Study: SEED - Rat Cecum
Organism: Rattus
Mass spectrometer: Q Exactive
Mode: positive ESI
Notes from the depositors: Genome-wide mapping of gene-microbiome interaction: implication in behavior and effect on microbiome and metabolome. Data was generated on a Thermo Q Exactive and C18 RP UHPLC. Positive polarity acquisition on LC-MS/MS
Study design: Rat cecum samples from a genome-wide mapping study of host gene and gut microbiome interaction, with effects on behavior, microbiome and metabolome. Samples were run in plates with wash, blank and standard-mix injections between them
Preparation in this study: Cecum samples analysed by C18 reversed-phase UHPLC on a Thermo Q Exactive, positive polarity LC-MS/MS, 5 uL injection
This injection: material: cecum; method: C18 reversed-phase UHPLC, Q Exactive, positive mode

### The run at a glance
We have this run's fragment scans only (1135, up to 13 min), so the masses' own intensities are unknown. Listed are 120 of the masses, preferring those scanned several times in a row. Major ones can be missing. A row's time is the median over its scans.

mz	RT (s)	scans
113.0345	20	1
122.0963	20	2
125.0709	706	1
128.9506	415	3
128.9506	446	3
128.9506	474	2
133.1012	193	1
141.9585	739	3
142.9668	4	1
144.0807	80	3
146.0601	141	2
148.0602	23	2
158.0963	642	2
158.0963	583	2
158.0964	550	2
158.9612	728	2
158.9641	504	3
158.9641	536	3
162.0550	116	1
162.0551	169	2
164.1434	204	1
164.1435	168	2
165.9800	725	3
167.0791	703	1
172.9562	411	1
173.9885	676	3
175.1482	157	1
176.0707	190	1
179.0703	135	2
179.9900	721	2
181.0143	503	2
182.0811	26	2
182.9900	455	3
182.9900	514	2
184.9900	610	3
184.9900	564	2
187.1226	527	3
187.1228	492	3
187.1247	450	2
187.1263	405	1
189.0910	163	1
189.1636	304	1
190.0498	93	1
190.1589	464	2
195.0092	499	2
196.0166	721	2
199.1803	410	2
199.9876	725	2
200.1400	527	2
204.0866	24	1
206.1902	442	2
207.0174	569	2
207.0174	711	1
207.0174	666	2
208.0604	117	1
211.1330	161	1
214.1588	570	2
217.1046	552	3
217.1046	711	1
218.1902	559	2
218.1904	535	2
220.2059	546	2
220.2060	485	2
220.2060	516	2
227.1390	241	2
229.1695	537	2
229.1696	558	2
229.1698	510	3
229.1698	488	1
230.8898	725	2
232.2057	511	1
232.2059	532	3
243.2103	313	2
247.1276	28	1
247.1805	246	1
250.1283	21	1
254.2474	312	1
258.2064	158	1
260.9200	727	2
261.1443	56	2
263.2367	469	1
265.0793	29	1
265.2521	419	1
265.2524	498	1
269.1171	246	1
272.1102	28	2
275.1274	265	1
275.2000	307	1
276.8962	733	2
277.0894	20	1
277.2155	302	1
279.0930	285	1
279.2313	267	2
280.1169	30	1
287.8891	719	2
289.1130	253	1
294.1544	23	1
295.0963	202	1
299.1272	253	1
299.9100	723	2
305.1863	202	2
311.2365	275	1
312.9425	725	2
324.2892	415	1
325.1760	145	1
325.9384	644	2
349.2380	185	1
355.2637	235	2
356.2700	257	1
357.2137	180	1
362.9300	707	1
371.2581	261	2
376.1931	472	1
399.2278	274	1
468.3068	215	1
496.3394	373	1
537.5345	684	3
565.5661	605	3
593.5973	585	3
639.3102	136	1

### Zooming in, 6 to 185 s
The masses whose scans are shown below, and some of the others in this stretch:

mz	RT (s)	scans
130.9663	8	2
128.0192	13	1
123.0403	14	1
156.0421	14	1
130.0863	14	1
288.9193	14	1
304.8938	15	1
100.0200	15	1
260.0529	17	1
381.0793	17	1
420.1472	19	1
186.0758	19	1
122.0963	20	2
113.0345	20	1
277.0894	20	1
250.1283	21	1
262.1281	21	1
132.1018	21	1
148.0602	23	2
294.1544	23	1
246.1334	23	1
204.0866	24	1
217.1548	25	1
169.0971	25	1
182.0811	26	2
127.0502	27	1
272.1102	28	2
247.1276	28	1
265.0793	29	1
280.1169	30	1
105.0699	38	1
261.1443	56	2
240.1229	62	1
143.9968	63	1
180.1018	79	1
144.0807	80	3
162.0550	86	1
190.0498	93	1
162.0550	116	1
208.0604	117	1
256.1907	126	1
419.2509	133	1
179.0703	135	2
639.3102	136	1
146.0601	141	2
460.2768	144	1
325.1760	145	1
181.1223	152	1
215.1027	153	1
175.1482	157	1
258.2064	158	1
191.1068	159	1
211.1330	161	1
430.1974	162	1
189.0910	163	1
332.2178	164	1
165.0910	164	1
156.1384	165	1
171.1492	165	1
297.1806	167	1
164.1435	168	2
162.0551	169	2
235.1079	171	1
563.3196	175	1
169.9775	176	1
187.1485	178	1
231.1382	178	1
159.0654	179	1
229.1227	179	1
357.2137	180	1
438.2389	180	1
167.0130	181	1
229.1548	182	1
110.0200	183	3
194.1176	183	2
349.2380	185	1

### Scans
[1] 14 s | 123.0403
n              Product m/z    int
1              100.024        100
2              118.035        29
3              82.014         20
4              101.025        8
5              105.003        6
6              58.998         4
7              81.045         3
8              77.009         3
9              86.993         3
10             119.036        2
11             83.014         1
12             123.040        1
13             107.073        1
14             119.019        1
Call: Probably not a sample metabolite as such: magnesium adduct ion, MgC4H7N2O+.

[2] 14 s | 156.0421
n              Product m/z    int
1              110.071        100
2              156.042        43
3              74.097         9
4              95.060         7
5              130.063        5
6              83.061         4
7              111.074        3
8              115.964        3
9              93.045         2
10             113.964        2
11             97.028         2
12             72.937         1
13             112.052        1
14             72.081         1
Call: Reads as inorganic or metal-containing ion. A better scan would help confirm this.

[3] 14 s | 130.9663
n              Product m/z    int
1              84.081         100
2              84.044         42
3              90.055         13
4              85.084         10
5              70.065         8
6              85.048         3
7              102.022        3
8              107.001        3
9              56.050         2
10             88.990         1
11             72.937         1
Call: Probably not a sample metabolite as such: iron adduct ion, FeC2H5NO2+. A better scan would help confirm this.

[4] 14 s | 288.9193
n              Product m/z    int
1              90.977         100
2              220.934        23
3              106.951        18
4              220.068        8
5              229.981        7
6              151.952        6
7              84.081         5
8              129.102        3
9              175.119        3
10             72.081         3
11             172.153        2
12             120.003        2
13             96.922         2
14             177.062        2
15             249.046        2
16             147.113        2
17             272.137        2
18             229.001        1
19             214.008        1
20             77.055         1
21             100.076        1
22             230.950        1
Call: Reads as inorganic or metal-containing ion.

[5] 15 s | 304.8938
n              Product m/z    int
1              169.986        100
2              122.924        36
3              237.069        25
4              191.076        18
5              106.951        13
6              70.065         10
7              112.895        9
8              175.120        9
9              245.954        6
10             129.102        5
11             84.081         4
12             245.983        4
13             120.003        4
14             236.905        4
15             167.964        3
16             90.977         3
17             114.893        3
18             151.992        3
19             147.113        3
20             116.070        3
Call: Reads as inorganic or metal-containing ion.

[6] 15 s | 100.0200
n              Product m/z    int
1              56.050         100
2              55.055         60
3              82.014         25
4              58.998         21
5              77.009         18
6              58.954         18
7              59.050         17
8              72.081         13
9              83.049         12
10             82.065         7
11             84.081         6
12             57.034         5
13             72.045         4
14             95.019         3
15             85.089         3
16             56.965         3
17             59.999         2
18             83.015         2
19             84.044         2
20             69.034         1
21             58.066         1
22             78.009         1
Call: No confident formula. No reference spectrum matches.

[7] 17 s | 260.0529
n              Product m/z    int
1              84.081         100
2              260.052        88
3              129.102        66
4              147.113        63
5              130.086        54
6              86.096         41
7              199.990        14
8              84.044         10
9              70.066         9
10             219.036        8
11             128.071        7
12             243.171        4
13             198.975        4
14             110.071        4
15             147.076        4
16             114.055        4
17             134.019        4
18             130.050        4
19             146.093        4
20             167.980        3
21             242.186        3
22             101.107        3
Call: Best ion formula, uncertain: C11H11NNaO5+. This ion alone may not settle the call.

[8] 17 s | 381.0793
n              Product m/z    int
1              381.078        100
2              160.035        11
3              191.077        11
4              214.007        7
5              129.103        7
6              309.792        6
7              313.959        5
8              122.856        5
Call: Reads as inorganic or metal-containing ion. A better scan would help confirm this.

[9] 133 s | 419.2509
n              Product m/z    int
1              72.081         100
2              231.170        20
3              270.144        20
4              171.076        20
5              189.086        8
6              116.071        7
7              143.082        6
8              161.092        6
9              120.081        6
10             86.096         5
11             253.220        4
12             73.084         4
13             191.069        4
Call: Likely formula C18H34N4O7 ([M+H]+, ion C18H35N4O7+). Likely class: Carboxylic acids and derivatives.
Annotated peaks: 72.081: C4H10N+; 86.096: C5H12N+; 116.071: C5H10NO2+; 120.081: C8H10N+; 143.082: C6H11N2O2+; 161.092: C6H13N2O3+; 171.076: C7H11N2O3+; 189.086: C7H13N2O4+; 231.170: C11H23N2O3+ (loss of C7H12N2O4); 270.144: C12H20N3O4+ (loss of C6H15NO3)
Candidates for C18H34N4O7 [M+H]+, with the chance of each: CC(C)CC(NC(=O)C(NC(=O)C(NC(=O)C(N)CO)C(C)O)C(C)C)C(=O)O 0.22; CCC(C)C(NC(=O)C(NC(=O)C(NC(=O)C(N)CO)C(C)O)C(C)C)C(=O)O (in silico) 0.03; other 0.75

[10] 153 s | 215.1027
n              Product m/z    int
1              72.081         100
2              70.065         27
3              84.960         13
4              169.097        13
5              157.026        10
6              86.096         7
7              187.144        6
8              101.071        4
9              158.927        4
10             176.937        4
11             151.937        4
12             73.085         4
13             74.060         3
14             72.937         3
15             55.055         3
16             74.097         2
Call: The ion is C9H15N2O4+. Likely class: Carboxylic acids and derivatives.
Annotated peaks: 70.065: C4H8N+ (loss of C5H7NO4); 72.081: C4H10N+ (loss of C5H5NO4); 86.096: C5H12N+ (loss of C4H3NO4); 101.071: C4H9N2O+ (loss of C5H6O3); 169.097: C8H13N2O2+ (loss of CH2O2)

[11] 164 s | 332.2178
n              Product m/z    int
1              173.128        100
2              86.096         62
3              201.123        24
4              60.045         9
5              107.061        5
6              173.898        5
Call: Likely formula C15H29N3O5 ([M+H]+, ion C15H30N3O5+). Likely class: Carboxylic acids and derivatives.
Annotated peaks: 60.045: C2H6NO+; 86.096: C5H12N+; 107.061: C6H7N2+; 173.128: C8H17N2O2+ (loss of C7H13NO3); 201.123: C9H17N2O3+ (loss of C6H13NO2)
Candidates for C15H29N3O5 [M+H]+, with the chance of each: Ser-Ile-Ile, CCC(C)C(NC(=O)C(NC(=O)C(N)CO)C(C)CC)C(=O)O 0.16; Ser-Ile-Leu, CCC(C)C(NC(=O)C(N)CO)C(=O)NC(CC(C)C)C(=O)O 0.10; Ser-Leu-Leu, CC(C)CC(NC(=O)C(CC(C)C)NC(=O)C(N)CO)C(=O)O 0.04; Ser-Leu-Ile, CCC(C)C(NC(=O)C(CC(C)C)NC(=O)C(N)CO)C(=O)O 0.04; other 0.66

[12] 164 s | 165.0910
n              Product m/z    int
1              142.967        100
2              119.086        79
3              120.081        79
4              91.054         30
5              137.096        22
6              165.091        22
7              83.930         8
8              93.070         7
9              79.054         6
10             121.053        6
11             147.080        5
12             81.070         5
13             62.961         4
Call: Neutral losses: CO to 137.096, CH2O2 to 119.086. Small ions: 137.096 C9H13O+, 120.081 C8H10N+, 119.086 C9H11+, 93.070 C7H9+, 91.054 C7H7+, 79.054 C6H7+. Possible markers: 120.081 (phenylalanine immonium), 91.054 (benzyl or tropylium). No confident formula. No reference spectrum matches.

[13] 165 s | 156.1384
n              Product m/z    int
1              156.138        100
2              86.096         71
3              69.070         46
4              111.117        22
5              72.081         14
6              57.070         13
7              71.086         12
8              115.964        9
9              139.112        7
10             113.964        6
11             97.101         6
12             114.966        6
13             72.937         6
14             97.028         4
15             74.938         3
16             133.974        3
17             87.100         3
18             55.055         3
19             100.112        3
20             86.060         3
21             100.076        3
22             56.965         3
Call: A weak lead: FA 9:1 amide, C9H17NO, [M+H]+.
Annotated peaks: 55.055: C4H7+ (loss of C5H11NO); 57.070: C4H9+ (loss of C5H9NO); 69.070: C5H9+ (loss of C4H9NO); 71.086: C5H11+ (loss of C4H7NO); 72.081: C4H10N+ (loss of C5H8O); 86.060: C4H8NO+ (loss of C5H10); 86.096: C5H12N+ (loss of C4H6O); 97.101: C7H13+ (loss of C2H5NO); 100.112: C6H14N+ (loss of C3H4O); 111.117: C8H15+ (loss of CH3NO); 139.112: C9H15O+ (loss of NH3); 156.138: precursor

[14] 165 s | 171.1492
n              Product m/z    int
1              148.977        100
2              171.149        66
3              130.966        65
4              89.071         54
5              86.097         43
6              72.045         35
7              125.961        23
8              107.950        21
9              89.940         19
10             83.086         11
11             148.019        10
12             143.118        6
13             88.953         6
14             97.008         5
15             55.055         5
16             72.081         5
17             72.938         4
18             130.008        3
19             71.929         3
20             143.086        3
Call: Best ion formula, uncertain: C9H19N2O+. Much of the strong signal is not assigned to this ion.

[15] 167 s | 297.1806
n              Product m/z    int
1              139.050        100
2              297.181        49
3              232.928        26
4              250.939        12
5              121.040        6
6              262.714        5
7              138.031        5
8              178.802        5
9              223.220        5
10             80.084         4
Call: Likely formula C15H24N2O4 ([M+H]+, ion C15H25N2O4+). A better scan would help confirm this.
Annotated peaks: 121.040: C6H5N2O+ (loss of C9H20O3); 139.050: C6H7N2O2+ (loss of C9H18O2); 297.181: precursor
Candidates for C15H24N2O4 [M+H]+, with the chance of each: CCOC(=O)c1cnn(C)c1COC1CCCC(OC)C1 0.10; other 0.90

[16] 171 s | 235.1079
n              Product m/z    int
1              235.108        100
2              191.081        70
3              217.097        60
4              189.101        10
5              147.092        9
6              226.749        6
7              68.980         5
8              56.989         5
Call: Tentatively 4-(2-hydroxyethyl)-6,7-dimethyl-1H-quinoxaline-2,3-dione, Cc1cc2[nH]c(=O)c(=O)n(CCO)c2cc1C (C12H14N2O3, [M+H]+).
Annotated peaks: 147.092: C9H11N2+ (loss of C3H4O3); 189.101: C11H13N2O+ (loss of CH2O2); 191.081: C10H11N2O2+ (loss of C2H4O); 217.097: C12H13N2O2+ (loss of H2O); 235.108: precursor
Candidates for C12H14N2O3 [M+H]+, with the chance of each: 4-(2-hydroxyethyl)-6,7-dimethyl-1H-quinoxaline-2,3-dione, Cc1cc2[nH]c(=O)c(=O)n(CCO)c2cc1C 0.54; other 0.46

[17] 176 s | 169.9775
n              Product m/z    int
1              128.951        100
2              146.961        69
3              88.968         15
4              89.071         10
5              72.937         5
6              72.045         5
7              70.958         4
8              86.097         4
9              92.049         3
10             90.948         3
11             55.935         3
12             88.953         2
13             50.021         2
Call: Reads as inorganic or metal-containing ion.

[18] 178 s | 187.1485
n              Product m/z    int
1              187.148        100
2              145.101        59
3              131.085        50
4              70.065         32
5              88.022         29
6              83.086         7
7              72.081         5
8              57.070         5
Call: Neutral losses: C3H6 to 145.101, C4H8 to 131.085. Small ions: 145.101 C11H13+, 131.085 C10H11+, 83.086 C6H11+, 57.070 C4H9+. No confident formula. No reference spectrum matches.

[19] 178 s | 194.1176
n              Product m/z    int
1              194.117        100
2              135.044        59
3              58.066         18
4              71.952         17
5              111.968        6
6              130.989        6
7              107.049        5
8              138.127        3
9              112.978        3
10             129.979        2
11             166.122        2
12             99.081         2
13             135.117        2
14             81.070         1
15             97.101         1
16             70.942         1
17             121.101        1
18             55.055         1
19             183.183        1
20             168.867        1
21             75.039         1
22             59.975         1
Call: Likely formula C11H16NO2 ([M]+, ion C11H16NO2+).
Annotated peaks: 58.066: C3H8N+ (loss of C8H8O2); 107.049: C7H7O+ (loss of C4H9NO); 135.044: C8H7O2+ (loss of C3H9N); 138.127: C9H16N+ (loss of C2O2); 194.117: precursor
Candidates for C11H16NO2 [M]+, with the chance of each: (4-carboxyphenyl)methyl-trimethylazanium, C[N+](C)(C)Cc1ccc(C(=O)O)cc1 0.48; (3-carboxyphenyl)methyl-trimethylazanium, C[N+](C)(C)Cc1cccc(C(=O)O)c1 0.03; other 0.49

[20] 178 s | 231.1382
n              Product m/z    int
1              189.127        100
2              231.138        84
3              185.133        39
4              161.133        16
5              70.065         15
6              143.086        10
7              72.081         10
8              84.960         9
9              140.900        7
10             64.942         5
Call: Neutral losses: C2H2O to 189.127, CH2O2 to 185.133. Small ions: 161.133 C12H17+, 72.081 C4H10N+, 70.065 C4H8N+. No confident formula. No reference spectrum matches.

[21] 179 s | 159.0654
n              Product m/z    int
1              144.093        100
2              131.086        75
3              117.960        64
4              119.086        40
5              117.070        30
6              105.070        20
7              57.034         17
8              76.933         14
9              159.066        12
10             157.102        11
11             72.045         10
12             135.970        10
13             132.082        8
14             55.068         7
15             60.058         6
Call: Best ion formula, uncertain: C7H11O4+. A better scan would help confirm this.

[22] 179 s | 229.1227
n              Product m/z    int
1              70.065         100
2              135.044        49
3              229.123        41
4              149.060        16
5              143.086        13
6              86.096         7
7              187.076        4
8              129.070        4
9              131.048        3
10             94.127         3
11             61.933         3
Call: Small ions: 143.086 C11H11+, 86.096 C5H12N+, 70.065 C4H8N+. Possible markers: 70.065 (proline immonium). No confident formula. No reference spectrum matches.

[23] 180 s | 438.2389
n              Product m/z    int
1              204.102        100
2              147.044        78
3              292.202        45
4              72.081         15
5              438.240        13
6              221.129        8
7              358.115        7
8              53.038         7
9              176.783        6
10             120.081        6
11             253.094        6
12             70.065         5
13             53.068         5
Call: Tentatively Dicoumaroyl Spermidine, O=C(C=Cc1ccc(O)cc1)NCCCCNCCCNC(=O)C=Cc1ccc(O)cc1 (C25H31N3O4, [M+H]+).
Annotated peaks: 53.038: C4H5+; 70.065: C4H8N+; 72.081: C4H10N+; 120.081: C8H10N+; 147.044: C9H7O2+; 204.102: C12H14NO2+; 221.129: C12H17N2O2+; 292.202: C16H26N3O2+ (loss of C9H6O2); 438.240: precursor
Candidates for C25H31N3O4 [M+H]+, with the chance of each: Dicoumaroyl Spermidine, O=C(C=Cc1ccc(O)cc1)NCCCCNCCCNC(=O)C=Cc1ccc(O)cc1 0.51; O=C1CC(c2ccc(O)cc2)NCCCN(C(=O)C=Cc2ccc(O)cc2)CCCCN1 0.09; O=C1CC(c2ccc(O)cc2)NCCCCN(C(=O)C=Cc2ccc(O)cc2)CCCN1 (in silico) 0.03; other 0.37

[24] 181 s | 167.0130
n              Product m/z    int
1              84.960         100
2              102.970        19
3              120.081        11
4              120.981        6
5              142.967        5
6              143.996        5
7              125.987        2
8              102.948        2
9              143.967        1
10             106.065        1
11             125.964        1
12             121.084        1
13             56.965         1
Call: Probably not a sample metabolite as such: calcium adduct ion, CaC5H7N2O2+.

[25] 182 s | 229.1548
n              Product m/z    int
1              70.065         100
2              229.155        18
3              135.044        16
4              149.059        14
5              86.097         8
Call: Best ion formula, uncertain: C11H21N2O3+. Likely class: Carboxylic acids and derivatives.
Annotated peaks: 70.065: C4H8N+ (loss of C7H13NO3); 86.097: C5H12N+ (loss of C6H9NO3); 229.155: precursor
Candidates for C11H20N2O3 [M+H]+, with the chance of each: Pro-ile, CCC(C)C(NC(=O)C1CCCN1)C(=O)O 0.35; other 0.65

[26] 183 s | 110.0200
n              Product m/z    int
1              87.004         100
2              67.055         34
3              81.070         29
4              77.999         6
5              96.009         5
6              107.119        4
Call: Reads as inorganic or metal-containing ion. A better scan would help confirm this.

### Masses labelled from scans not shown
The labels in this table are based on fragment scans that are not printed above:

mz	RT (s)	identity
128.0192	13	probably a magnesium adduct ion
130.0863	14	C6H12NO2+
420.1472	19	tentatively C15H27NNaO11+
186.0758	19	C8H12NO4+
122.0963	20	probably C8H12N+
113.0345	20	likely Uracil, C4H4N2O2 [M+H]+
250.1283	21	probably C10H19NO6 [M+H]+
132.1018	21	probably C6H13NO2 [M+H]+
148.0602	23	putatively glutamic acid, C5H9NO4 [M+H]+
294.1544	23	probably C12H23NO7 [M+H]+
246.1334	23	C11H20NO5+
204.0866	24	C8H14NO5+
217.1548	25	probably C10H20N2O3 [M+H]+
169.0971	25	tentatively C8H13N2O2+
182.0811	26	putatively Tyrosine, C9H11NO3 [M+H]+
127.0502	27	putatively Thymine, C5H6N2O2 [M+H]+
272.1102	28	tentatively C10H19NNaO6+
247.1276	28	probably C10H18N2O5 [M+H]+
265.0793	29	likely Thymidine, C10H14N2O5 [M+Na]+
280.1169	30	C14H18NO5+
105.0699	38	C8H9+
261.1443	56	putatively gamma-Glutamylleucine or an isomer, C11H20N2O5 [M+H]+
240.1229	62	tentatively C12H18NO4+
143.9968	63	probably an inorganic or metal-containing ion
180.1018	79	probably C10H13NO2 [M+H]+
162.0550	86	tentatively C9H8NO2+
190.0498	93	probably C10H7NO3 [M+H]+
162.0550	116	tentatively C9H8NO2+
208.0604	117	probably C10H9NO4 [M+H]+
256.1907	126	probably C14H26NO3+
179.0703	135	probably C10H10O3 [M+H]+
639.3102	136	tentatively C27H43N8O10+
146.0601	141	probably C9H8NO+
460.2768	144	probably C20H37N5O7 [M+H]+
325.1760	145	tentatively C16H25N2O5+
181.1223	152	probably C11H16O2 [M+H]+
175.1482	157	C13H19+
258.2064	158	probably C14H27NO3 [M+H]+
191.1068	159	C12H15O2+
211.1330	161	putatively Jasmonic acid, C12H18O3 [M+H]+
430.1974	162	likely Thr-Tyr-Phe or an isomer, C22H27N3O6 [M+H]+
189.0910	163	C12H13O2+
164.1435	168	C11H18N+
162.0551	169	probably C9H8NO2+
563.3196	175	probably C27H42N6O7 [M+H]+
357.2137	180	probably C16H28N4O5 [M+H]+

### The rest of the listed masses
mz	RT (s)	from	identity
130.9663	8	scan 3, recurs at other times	probably an iron adduct ion (perhaps background, or a peak's tail)
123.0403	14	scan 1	probably a magnesium adduct ion
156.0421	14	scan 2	probably an inorganic or metal-containing ion
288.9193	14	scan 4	probably an inorganic or metal-containing ion
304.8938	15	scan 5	probably an inorganic or metal-containing ion
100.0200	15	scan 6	not assigned
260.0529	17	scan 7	tentatively C11H11NNaO5+
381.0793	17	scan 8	probably an inorganic or metal-containing ion
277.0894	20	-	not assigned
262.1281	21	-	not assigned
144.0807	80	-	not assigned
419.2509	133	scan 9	probably C18H34N4O7 [M+H]+
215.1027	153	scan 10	C9H15N2O4+
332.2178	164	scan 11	probably C15H29N3O5 [M+H]+
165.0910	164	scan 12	not assigned
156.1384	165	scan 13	tentatively FA 9:1 amide, C9H17NO [M+H]+
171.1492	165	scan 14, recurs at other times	tentatively C9H19N2O+ (the spectrum may be mixed) (perhaps background, or a peak's tail)
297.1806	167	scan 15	probably C15H24N2O4 [M+H]+
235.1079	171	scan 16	tentatively 4-(2-hydroxyethyl)-6,7-dimethyl-1H-quinoxaline-2,3-dione, C12H14N2O3 [M+H]+
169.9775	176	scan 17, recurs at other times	probably an inorganic or metal-containing ion (perhaps background, or a peak's tail)
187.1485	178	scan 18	not assigned
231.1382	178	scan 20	not assigned
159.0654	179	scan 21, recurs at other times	tentatively C7H11O4+ (perhaps background, or a peak's tail)
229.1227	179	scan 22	not assigned
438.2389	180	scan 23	tentatively Dicoumaroyl Spermidine, C25H31N3O4 [M+H]+
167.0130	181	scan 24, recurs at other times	probably a calcium adduct ion (perhaps background, or a peak's tail)
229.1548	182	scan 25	tentatively C11H21N2O3+
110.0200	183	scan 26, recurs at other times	probably an inorganic or metal-containing ion (perhaps background, or a peak's tail)
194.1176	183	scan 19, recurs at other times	probably C11H16NO2 [M]+ (perhaps background, or a peak's tail)
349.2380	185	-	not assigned